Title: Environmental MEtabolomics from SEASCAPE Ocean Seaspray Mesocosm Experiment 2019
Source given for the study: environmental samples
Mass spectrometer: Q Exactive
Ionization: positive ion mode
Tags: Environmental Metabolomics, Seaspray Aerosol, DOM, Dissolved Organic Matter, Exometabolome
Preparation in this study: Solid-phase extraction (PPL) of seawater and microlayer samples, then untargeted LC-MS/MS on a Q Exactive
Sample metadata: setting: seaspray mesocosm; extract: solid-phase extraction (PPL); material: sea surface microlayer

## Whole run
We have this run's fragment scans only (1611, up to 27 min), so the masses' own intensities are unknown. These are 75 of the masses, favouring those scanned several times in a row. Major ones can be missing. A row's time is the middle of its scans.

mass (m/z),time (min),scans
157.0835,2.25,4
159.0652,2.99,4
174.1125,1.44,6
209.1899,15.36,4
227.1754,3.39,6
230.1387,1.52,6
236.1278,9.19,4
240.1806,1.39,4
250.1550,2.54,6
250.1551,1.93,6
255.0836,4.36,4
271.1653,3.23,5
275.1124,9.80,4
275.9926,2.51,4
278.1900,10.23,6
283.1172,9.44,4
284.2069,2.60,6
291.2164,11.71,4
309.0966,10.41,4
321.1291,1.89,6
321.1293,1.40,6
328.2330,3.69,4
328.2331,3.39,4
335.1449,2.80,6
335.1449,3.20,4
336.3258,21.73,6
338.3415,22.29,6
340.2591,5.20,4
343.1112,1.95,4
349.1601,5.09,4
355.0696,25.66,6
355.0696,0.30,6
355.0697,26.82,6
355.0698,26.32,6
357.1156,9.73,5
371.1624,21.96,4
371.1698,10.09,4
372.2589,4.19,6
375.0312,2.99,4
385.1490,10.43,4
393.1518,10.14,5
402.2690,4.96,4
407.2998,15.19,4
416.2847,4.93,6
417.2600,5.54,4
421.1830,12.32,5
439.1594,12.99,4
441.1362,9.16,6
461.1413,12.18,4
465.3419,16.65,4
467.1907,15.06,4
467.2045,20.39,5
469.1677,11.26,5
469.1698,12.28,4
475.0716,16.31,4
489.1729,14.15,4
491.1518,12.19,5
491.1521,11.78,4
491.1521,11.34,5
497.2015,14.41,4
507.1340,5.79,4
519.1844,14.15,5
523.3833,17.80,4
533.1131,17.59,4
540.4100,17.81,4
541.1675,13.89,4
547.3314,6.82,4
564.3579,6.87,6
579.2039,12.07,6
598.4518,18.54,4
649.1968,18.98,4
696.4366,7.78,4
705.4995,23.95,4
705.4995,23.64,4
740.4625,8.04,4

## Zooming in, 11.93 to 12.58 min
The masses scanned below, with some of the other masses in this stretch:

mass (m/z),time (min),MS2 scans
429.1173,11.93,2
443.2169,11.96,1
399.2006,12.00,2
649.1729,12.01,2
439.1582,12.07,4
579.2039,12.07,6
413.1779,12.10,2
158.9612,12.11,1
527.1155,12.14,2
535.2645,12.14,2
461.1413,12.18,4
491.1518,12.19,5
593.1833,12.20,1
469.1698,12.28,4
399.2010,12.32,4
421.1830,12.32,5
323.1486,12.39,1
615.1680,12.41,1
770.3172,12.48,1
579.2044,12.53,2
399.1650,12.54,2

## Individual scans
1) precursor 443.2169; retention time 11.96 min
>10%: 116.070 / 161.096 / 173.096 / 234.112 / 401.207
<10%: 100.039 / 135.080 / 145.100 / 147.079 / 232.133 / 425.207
The ion is C24H31N2O6+. Estimated probability 0.99. Likely class: Benzene and substituted derivatives.
Peaks: 425.207: C24H29N2O5+; 401.207: C22H29N2O5+; 234.112: C13H16NO3+; 173.096: C12H13O+; 161.096: C11H13O+; 147.079: C10H11O+; 135.080: C9H11O+; 116.070: C5H10NO2+

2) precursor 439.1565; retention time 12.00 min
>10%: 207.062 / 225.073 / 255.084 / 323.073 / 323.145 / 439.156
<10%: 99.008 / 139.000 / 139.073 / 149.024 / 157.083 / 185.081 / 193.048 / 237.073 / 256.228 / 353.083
C19H28NaO10+; most likely C19H28O10 as [M+Na]+. No structure assigned. Estimated probability 0.98. Likely class: Carboxylic acids and derivatives.
Peaks: 439.156: C19H28NaO10+ precursor; 353.083: C14H18NaO9+; 323.145: C15H24NaO6+; 323.073: C13H16NaO8+; 255.084: C10H16NaO6+; 225.073: C9H14NaO5+; 207.062: C9H12NaO4+; 185.081: C9H13O4+; 139.073: C6H12NaO2+; 139.000: C4H4NaO4+

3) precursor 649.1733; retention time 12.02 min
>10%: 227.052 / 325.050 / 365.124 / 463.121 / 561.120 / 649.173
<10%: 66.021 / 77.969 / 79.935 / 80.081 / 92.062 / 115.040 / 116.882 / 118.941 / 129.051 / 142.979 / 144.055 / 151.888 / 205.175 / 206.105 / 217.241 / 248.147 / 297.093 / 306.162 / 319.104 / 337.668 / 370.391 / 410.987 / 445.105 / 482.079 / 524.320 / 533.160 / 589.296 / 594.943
The ion is C28H34NaO16+. Estimated probability 0.95.
Peaks: 649.173: C28H34NaO16+ precursor; 561.120: C24H26NaO14+; 463.121: C20H24NaO11+; 365.124: C18H21O8+; 306.162: C21H22O2+•; 297.093: C12H18NaO7+; 227.052: C8H12NaO6+; 144.055: C8H9NaO+•; 129.051: C4H10NaO3+

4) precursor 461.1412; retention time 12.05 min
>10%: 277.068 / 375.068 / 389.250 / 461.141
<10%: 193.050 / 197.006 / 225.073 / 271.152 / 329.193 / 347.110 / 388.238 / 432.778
C21H26NaO10+; most likely C21H26O10 as [M+Na]+. No structure assigned. This scan alone may not settle the call. Estimated probability 0.78.
Peaks: 461.141: C21H26NaO10+ precursor; 375.068: C16H16NaO9+; 277.068: C12H14NaO6+

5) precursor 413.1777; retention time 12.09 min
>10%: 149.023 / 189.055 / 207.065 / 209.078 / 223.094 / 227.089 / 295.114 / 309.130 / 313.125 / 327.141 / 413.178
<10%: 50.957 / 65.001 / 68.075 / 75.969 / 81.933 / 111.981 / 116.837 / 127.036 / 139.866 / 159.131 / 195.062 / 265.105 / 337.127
C18H30NaO9+; most likely C18H30O9 as [M+Na]+. No structure assigned. Estimated probability 0.96.
Peaks: 413.178: C18H30NaO9+ precursor; 327.141: C14H24NaO7+; 313.125: C13H22NaO7+; 309.130: C14H22NaO6+; 295.114: C13H20NaO6+; 227.089: C9H16NaO5+; 223.094: C10H16NaO4+; 209.078: C9H14NaO4+; 207.065: C11H11O4+; 195.062: C8H12NaO4+; 189.055: C11H9O3+; 149.023: C8H5O3+; 127.036: C4H8NaO3+

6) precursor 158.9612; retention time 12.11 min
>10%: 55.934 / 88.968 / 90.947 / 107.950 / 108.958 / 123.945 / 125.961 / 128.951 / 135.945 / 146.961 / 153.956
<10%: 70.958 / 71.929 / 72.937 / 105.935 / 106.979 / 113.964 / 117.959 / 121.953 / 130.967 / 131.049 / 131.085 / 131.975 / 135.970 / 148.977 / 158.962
Reads as inorganic or metal-containing ion. Estimated probability 0.80.

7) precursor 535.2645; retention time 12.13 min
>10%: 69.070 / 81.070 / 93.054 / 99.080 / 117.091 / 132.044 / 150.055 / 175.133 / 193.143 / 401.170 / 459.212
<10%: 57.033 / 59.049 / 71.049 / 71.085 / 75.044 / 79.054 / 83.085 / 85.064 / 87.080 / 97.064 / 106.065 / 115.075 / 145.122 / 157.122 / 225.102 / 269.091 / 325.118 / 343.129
C27H39N2O9+; most likely C27H38N2O9 as [M+H]+. No structure assigned. Estimated probability 0.75.
Peaks: 459.212: C24H31N2O7+; 401.170: C21H25N2O6+; 343.129: C18H19N2O5+; 269.091: C15H13N2O3+; 225.102: C14H13N2O+; 193.143: C9H21O4+; 175.133: C9H19O3+; 157.122: C9H17O2+; 150.055: C8H8NO2+; 145.122: C8H17O2+; 132.044: C8H6NO+; 117.091: C6H13O2+; 106.065: C7H8N+; 99.080: C6H11O+; 93.054: C3H9O3+; 87.080: C5H11O+; 85.064: C5H9O+; 81.070: C6H9+; 79.054: C6H7+; 75.044: C3H7O2+; 69.070: C5H9+; 59.049: C3H7O+; 57.033: C3H5O+

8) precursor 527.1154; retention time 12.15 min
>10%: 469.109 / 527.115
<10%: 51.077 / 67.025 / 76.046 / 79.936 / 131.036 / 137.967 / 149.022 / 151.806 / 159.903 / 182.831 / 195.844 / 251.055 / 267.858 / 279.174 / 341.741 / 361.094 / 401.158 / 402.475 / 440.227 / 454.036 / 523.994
Tentative composition C24H24NaO12+. Estimated probability 0.63.
Peaks: 527.115: C24H24NaO12+ precursor; 469.109: C22H22NaO10+; 251.055: C12H11O6+; 149.022: C8H5O3+

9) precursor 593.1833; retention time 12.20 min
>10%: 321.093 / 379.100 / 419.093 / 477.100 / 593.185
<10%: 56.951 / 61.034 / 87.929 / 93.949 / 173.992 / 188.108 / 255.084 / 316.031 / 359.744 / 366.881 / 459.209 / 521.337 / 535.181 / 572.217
C26H34NaO14+; most likely C26H34O14 as [M+Na]+. No structure assigned. Estimated probability 0.73.
Peaks: 593.185: C26H34NaO14+ precursor; 535.181: C26H31O12+; 477.100: C20H22NaO12+; 419.093: C18H20NaO10+; 379.100: C16H20NaO9+; 321.093: C14H18NaO7+; 255.084: C10H16NaO6+

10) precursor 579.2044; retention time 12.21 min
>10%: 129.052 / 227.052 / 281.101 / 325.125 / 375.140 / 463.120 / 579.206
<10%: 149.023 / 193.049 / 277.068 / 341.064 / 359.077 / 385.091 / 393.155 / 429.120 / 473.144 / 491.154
C26H36NaO13+; most likely C26H36O13 as [M+Na]+. No structure assigned. This scan alone may not settle the call. Estimated probability 0.90.
Peaks: 579.206: C26H36NaO13+ precursor; 463.120: C20H24NaO11+; 375.140: C18H24NaO7+; 325.125: C14H22NaO7+; 281.101: C14H17O6+; 227.052: C8H12NaO6+; 193.049: C10H9O4+; 149.023: C8H5O3+; 129.052: C4H10NaO3+

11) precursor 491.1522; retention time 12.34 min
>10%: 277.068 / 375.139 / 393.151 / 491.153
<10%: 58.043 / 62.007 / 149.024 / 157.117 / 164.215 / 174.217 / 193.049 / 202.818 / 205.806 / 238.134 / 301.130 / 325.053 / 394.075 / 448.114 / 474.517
Tentative composition C22H28NaO11+. Estimated probability 0.64.
Peaks: 491.153: C22H28NaO11+ precursor; 393.151: C18H26NaO8+; 325.053: C12H14NaO9+; 277.068: C12H14NaO6+; 193.049: C10H9O4+; 149.024: C8H5O3+

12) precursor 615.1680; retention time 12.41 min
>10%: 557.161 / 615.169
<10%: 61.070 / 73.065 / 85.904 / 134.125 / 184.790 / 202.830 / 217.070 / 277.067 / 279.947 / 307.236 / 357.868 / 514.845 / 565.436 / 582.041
Tentative composition C28H32NaO14+. Estimated probability 0.87.
Peaks: 615.169: C28H32NaO14+ precursor; 557.161: C26H30NaO12+; 277.067: C12H14NaO6+; 217.070: C9H13O6+; 73.065: C4H9O+

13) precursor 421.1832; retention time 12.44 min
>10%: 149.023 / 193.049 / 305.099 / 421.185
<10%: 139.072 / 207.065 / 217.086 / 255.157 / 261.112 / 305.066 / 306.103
C20H30NaO8+; most likely C20H30O8 as [M+Na]+. No structure assigned. Estimated probability 0.86. Likely class: Benzene and substituted derivatives.
Peaks: 421.185: C20H30NaO8+ precursor; 305.099: C14H18NaO6+; 261.112: C15H17O4+; 217.086: C13H13O3+; 193.049: C10H9O4+; 149.023: C8H5O3+
Ranked candidates for C20H30O8 [M+Na]+: bis[2-(2-ethoxyethoxy)ethyl] benzene-1,2-dicarboxylate, CCOCCOCCOC(=O)c1ccccc1C(=O)OCCOCCOCC (24%); bis[2-(2-ethoxyethoxy)ethyl] benzene-1,3-dicarboxylate, CCOCCOCCOC(=O)c1cccc(C(=O)OCCOCCOCC)c1 (6%); bis[2-(2-ethoxyethoxy)ethyl] benzene-1,4-dicarboxylate, CCOCCOCCOC(=O)c1ccc(C(=O)OCCOCCOCC)cc1 (5%); bis[1-(1-ethoxyethoxy)ethyl] benzene-1,4-dicarboxylate, CCOC(C)OC(C)OC(=O)c1ccc(C(=O)OC(C)OC(C)OCC)cc1 (4%); CC(O)COCC(C)OC(=O)c1ccc(C(=O)OC(C)COCC(C)O)cc1 (4%); not listed (57%)

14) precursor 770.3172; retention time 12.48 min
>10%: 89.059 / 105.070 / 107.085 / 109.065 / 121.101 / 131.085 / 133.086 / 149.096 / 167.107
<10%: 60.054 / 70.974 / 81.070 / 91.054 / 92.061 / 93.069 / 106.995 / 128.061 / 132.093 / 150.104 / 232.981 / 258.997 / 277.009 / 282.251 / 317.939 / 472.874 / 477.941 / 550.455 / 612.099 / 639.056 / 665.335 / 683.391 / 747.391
Low-mass fragments fit 167.107 C10H15O2+, 149.096 C10H13O+, 131.085 C10H11+, 121.101 C9H13+, 109.065 C7H9O+, 107.085 C8H11+, 105.070 C8H9+, 91.054 C7H7+, 89.059 C4H9O2+.

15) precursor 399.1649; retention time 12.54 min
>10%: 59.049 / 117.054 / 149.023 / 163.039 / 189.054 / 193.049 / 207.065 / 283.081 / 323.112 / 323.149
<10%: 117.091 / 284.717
Tentative composition C19H27O9+. Estimated probability 0.75.
Peaks: 323.149: C17H23O6+; 323.112: C16H19O7+; 283.081: C13H15O7+; 207.065: C11H11O4+; 193.049: C10H9O4+; 189.054: C11H9O3+; 163.039: C9H7O3+; 149.023: C8H5O3+; 117.091: C6H13O2+; 117.054: C5H9O3+; 59.049: C3H7O+

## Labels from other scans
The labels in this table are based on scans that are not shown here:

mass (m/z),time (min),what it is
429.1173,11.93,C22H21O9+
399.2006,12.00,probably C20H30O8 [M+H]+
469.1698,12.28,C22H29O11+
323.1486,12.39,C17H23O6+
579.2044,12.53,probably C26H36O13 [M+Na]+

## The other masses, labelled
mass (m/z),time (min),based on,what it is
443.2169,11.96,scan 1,C24H31N2O6+
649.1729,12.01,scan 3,C28H34NaO16+
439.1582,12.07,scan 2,probably C19H28O10 [M+Na]+
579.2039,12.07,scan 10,probably C26H36O13 [M+Na]+
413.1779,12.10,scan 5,probably C18H30O9 [M+Na]+
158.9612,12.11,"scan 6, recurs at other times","probably an inorganic or metal-containing ion (perhaps background, or a peak's tail)"
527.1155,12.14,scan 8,tentatively C24H24NaO12+
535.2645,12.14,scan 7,probably C27H38N2O9 [M+H]+
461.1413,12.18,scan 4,probably C21H26O10 [M+Na]+
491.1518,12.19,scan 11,tentatively C22H28NaO11+
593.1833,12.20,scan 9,probably C26H34O14 [M+Na]+
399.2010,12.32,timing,probably [M+H]+ of the molecule that gives 421.1830 (C20H30O8)
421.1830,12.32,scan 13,probably C20H30O8 [M+Na]+
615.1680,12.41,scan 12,tentatively C28H32NaO14+
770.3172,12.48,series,"likely an ethoxylated polymer, in a series 44.026 Da apart in neutral mass"
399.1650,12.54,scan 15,tentatively C19H27O9+

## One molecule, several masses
- At 12.32 min, 2 masses probably come from one molecule, C20H30O8: 421.1830 [M+Na]+ and 399.2010 [M+H]+.